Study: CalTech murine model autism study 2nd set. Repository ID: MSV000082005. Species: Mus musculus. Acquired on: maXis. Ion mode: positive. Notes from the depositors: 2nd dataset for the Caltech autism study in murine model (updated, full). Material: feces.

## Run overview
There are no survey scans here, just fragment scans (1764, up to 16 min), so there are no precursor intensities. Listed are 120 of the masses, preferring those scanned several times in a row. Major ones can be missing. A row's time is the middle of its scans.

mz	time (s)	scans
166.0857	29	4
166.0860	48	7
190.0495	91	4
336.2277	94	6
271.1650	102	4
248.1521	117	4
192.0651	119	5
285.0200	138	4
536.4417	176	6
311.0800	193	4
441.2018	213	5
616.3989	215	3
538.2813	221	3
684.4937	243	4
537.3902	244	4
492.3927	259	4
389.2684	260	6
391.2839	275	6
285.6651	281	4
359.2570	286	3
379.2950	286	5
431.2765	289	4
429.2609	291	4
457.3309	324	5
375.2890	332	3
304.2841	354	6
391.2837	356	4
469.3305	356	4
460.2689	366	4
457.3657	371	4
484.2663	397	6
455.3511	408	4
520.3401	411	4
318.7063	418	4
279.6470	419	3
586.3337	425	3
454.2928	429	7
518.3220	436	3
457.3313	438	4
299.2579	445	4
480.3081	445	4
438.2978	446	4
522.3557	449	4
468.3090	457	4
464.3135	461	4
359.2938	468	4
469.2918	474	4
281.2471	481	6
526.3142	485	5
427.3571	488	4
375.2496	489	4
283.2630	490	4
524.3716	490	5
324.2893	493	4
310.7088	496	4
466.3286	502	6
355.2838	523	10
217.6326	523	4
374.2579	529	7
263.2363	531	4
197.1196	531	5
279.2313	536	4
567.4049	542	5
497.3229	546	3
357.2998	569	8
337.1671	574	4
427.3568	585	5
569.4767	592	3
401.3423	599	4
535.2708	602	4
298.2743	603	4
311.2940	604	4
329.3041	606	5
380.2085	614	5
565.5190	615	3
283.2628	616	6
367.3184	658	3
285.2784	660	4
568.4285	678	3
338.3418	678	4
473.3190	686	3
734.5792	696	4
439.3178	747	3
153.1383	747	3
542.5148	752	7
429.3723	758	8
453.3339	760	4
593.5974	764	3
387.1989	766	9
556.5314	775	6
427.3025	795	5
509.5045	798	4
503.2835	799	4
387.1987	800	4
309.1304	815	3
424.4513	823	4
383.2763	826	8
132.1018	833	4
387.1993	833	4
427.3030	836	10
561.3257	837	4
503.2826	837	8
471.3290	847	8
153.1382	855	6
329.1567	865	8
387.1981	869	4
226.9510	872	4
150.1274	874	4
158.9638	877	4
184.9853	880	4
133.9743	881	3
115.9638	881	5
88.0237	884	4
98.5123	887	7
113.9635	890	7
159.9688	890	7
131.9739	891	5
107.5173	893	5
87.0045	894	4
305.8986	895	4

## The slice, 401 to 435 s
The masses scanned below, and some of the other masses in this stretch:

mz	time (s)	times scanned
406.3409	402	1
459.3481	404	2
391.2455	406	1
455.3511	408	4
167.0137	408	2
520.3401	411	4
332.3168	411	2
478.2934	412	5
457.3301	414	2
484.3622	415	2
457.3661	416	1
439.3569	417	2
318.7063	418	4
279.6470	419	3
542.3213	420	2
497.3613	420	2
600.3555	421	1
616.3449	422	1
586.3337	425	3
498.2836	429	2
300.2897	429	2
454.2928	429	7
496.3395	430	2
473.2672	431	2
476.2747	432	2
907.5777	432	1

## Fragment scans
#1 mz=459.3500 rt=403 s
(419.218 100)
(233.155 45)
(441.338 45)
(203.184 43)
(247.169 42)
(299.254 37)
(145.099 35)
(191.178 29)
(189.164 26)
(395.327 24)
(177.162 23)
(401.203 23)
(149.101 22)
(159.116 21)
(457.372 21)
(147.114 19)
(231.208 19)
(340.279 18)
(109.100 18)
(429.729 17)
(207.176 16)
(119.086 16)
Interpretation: Neutral losses: H2O to 441.338. Ion formula probably C29H47O4+. Much of the strong signal is not assigned to this ion.

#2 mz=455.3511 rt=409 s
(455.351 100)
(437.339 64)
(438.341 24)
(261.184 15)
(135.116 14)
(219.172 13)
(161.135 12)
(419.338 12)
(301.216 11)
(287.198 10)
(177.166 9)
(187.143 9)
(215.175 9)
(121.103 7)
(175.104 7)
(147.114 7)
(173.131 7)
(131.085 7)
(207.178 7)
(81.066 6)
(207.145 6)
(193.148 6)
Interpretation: Neutral losses: H2O to 437.339. Fragments: 437.339 C30H45O2+, 301.216 C20H29O2+, 261.184 C17H25O2+, 135.116 C10H15+. Ion formula C30H47O3+; adduct and structure open.

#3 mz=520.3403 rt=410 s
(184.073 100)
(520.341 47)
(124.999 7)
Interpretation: Assigned product ions: 184.073 C5H15NO4P+, 124.999 C2H6O4P+. Ion C26H51NO7P+, likely [M+H]+ of C26H50NO7P; structure open. Confidence 0.94. Likely class: Glycerophospholipids.

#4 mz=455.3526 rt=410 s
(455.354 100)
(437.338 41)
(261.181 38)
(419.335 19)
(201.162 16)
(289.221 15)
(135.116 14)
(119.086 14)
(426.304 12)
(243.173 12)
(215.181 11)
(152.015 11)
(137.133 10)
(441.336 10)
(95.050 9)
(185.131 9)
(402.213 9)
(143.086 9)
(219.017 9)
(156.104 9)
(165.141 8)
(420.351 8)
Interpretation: Assigned product ions: 419.335 C30H43O+, 135.116 C10H15+. Ion formula C30H47O3+; adduct and structure open.

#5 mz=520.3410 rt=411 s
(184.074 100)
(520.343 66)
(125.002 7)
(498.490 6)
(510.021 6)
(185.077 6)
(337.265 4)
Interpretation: A weak lead: LPC 18:2, C26H50NO7P, [M+H]+. Confidence 0.62.

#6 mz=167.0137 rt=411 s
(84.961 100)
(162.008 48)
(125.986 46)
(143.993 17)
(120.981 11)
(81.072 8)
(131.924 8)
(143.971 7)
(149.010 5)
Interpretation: Likely inorganic or metal-containing ion. Confidence 0.80.

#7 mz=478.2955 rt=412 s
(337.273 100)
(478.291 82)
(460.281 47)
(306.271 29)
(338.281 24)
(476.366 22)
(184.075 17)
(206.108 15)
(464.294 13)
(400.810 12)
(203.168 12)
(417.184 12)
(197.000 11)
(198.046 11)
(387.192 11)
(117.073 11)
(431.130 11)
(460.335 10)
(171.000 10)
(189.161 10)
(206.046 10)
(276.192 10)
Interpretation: Fragments: 460.281 C23H43NO6P+, 338.281 C17H41NO3P+, 337.273 C21H37O3+, 206.046 C10H8NO4+, 197.000 C8H6O4P+. Ion formula probably C23H45NO7P+. Confidence 0.58. Likely class: Glycerophospholipids.

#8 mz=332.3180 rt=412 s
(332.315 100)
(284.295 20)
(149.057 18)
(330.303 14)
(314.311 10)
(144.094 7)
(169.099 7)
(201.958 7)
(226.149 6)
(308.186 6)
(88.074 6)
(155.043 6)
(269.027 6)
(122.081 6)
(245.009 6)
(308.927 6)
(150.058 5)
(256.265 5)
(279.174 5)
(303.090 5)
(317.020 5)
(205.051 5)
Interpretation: Ion formula probably C19H42NO3+. This scan alone may not settle the call.

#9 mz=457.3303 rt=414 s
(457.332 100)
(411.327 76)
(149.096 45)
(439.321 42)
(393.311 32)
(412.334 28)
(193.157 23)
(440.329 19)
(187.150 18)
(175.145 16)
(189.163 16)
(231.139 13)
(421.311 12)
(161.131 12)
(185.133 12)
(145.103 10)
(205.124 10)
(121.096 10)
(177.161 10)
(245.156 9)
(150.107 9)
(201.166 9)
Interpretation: Neutral losses: H2O to 439.321, 2 H2O to 421.311, CH2O2 to 411.327. Peaks explained: 439.321 C29H43O3+, 411.327 C28H43O2+, 187.150 C14H19+, 149.096 C10H13O+. Ion C29H45O4+, likely [M+H]+ of C29H44O4; structure open. Confidence 0.77.

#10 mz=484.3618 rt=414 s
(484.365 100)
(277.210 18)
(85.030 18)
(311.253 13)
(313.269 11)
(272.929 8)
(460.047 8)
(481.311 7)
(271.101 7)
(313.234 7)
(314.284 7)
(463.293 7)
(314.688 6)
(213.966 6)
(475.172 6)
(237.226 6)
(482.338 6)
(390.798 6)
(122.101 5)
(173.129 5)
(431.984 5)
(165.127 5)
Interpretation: Fragments with one fitting formula: 85.030 C4H5O2+. Formula: undetermined. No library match.

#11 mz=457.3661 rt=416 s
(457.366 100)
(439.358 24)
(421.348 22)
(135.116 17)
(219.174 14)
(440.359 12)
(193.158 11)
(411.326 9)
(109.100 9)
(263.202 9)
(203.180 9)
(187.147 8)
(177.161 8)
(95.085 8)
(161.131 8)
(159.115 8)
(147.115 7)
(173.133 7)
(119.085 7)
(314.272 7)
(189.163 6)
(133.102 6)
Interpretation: Assigned ions: 439.358 C30H47O2+, 421.348 C30H45O+. Ion C30H49O3+, likely [M+H]+ of C30H48O3; structure open. Confidence 0.91.

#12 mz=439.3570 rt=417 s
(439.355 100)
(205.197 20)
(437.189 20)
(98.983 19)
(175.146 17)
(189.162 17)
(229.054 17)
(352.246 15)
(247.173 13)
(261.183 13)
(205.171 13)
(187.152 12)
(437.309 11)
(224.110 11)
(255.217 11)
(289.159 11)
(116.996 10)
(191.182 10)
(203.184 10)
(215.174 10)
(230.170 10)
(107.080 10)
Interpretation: Ion formula probably C30H47O2+. Much of the strong signal is not assigned to this ion.

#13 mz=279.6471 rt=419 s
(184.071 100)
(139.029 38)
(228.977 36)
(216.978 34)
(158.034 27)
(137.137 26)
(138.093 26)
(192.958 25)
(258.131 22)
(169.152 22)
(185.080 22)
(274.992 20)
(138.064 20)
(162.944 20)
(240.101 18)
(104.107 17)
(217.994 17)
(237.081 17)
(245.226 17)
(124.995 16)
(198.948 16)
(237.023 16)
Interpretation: Formula: undetermined. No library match.

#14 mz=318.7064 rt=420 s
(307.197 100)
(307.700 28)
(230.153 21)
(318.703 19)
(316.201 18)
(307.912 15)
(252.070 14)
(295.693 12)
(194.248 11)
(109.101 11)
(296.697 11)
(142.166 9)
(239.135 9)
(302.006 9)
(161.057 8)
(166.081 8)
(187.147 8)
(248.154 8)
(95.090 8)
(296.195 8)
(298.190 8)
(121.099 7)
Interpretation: Fragments with one fitting formula: 109.101 C8H13+. Formula: undetermined. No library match.

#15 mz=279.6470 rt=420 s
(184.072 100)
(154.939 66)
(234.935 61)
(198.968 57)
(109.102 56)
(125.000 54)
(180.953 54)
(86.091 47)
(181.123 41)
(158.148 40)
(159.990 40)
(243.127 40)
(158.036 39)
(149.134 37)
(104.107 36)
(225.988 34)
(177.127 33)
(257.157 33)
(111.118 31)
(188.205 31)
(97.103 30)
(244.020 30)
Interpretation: Formula: undetermined. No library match.

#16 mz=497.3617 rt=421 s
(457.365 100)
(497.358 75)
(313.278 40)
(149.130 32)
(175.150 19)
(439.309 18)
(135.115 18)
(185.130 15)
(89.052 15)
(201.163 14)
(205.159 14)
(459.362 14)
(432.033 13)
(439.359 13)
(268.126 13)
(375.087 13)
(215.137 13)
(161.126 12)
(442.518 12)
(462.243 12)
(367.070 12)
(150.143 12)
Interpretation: Formula: undetermined. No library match.

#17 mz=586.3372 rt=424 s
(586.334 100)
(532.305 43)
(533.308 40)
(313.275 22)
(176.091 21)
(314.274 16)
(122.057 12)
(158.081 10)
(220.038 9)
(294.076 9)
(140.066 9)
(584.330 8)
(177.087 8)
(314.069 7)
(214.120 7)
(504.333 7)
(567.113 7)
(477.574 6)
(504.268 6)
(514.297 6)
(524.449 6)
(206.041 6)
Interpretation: Neutral losses: 3 H2O to 532.305. Ion C26H53NO11P+, likely [M+H]+ of C26H52NO11P; structure open. This scan alone may not settle the call. Confidence 0.73.

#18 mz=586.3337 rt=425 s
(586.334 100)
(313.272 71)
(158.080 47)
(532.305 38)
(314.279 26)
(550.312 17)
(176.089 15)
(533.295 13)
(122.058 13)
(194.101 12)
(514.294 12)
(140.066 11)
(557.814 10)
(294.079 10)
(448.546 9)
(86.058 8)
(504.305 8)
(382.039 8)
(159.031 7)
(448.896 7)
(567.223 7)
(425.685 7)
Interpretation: Neutral losses: 2 H2O to 550.312, 3 H2O to 532.305. Ion C26H53NO11P+, likely [M+H]+ of C26H52NO11P; structure open. This scan alone may not settle the call. Confidence 0.74.

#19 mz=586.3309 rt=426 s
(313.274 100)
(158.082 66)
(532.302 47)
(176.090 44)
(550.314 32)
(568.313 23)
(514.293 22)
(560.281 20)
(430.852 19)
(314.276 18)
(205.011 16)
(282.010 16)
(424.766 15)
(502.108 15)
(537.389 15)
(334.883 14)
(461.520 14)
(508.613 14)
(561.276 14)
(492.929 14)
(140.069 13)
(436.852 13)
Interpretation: Neutral losses: 3 H2O to 532.302. Ion formula probably C26H53NO11P+. This scan alone may not settle the call.

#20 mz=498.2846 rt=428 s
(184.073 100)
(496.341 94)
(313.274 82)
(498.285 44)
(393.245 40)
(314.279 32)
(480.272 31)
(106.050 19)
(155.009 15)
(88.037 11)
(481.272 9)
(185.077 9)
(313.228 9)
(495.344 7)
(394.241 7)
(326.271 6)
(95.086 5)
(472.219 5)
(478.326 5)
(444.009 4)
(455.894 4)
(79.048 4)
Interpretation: Neutral losses: H2O to 480.272. A weak lead: LPS 16:0, C22H44NO9P, [M+H]+. This scan alone may not settle the call. Confidence 0.53.

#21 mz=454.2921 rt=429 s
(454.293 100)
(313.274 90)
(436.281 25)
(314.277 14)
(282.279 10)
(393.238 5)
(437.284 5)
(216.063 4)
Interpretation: Peaks explained: 436.281 C21H43NO6P+, 313.274 C19H37O3+, 282.279 C18H36NO+. lysophosphatidylethanolamine; LPE 16:0; C21H44NO7P; [M+H]+.

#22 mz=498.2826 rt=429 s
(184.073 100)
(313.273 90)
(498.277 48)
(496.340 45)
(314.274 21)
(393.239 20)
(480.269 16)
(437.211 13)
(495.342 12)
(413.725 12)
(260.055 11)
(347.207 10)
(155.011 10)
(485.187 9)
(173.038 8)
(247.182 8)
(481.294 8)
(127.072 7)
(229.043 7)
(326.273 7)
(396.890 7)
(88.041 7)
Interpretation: Assigned product ions: 313.273 C19H37O3+, 184.073 C5H15NO4P+. A weak lead: LPS 16:0, C22H44NO9P, [M+H]+. Confidence 0.58.

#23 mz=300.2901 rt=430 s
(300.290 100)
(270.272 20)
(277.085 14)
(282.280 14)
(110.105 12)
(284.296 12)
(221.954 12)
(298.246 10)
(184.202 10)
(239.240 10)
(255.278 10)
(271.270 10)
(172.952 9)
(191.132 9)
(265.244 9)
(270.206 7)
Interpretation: Neutral losses: H2O to 282.280. Ion formula C18H38NO2+; adduct and structure open.

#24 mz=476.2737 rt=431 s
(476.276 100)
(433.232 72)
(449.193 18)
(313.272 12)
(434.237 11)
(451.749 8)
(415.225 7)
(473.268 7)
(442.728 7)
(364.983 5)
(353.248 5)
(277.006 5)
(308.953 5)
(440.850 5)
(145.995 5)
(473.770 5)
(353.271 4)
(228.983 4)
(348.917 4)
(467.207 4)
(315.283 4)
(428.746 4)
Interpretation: Elutes with scan 21, and together they fit one molecule, C21H44NO7P, as [M+H]+ there and [M+Na]+ here. Fragments: 433.232 C19H39NaO7P+, 415.225 C19H37NaO6P+. Probably LPE 16:0, C21H44NO7P, as [M+Na]+. Confidence 0.75.

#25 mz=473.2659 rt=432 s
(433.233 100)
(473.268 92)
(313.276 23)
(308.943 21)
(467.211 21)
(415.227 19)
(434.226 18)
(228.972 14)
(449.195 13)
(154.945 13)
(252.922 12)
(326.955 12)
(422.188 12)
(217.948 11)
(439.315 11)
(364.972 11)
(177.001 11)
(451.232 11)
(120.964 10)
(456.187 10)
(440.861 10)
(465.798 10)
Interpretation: Peaks explained: 433.233 C21H38O7P+, 313.276 C19H37O3+. A weak lead: LPA 21:4, C24H41O7P, [M+H]+.

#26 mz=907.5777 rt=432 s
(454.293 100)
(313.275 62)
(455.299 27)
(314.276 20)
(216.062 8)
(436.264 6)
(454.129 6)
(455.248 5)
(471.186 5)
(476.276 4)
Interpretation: Appears at about the same time as scan 21, and together they fit one molecule, C21H44NO7P, as [M+H]+ there and [2M+H]+ here. That would make the ion C42H89N2O14P2+.

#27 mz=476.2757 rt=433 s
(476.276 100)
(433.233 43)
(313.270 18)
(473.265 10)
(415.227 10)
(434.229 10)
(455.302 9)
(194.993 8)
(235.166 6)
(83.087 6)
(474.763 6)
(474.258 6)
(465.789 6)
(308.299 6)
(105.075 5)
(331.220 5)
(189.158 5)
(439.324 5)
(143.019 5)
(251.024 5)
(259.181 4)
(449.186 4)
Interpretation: Comes out with scan 21, and together they fit one molecule, C21H44NO7P, as [M+H]+ there and [M+Na]+ here. Neutral losses: C3H6 to 434.229. Fragment formulas: 434.229 C18H38NNaO7P+, 433.233 C19H39NaO7P+, 235.166 C13H24NaO2+. A weak lead: LPE 16:0, C21H44NO7P, [M+Na]+.

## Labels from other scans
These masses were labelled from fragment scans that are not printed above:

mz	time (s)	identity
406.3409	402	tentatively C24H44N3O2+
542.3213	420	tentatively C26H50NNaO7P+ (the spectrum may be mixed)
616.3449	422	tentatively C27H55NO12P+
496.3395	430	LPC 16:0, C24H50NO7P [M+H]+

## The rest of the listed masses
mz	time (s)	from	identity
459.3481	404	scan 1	tentatively C29H47O4+ (the spectrum may be mixed)
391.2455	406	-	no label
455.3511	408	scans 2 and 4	probably C30H47O3+
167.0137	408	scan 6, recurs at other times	probably an inorganic or metal-containing ion (perhaps background, or a peak's tail)
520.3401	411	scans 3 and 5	tentatively LPC 18:2, C26H50NO7P [M+H]+
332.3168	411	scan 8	tentatively C19H42NO3+
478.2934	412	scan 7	tentatively C23H45NO7P+
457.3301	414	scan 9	probably C29H44O4 [M+H]+
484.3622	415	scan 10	no label
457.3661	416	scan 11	probably C30H48O3 [M+H]+
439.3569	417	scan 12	tentatively C30H47O2+ (the spectrum may be mixed)
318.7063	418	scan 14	no label
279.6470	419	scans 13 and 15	no label
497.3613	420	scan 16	no label
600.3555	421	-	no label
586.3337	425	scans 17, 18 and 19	probably C26H52NO11P [M+H]+
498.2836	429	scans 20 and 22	tentatively LPS 16:0, C22H44NO9P [M+H]+
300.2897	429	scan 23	probably C18H38NO2+
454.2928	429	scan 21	LPE 16:0, C21H44NO7P [M+H]+
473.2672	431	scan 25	tentatively LPA 21:4, C24H41O7P [M+H]+
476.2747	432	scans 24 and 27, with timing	probably [M+Na]+ of the molecule that gives 454.2928 (LPE 16:0)
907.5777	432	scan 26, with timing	probably [2M+H]+ of the molecule that gives 454.2928 (LPE 16:0)

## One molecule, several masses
- At 429 s, 3 masses probably come from one molecule, LPE 16:0 (C21H44NO7P): 454.2928 [M+H]+, 476.2747 [M+Na]+ and 907.5777 [2M+H]+.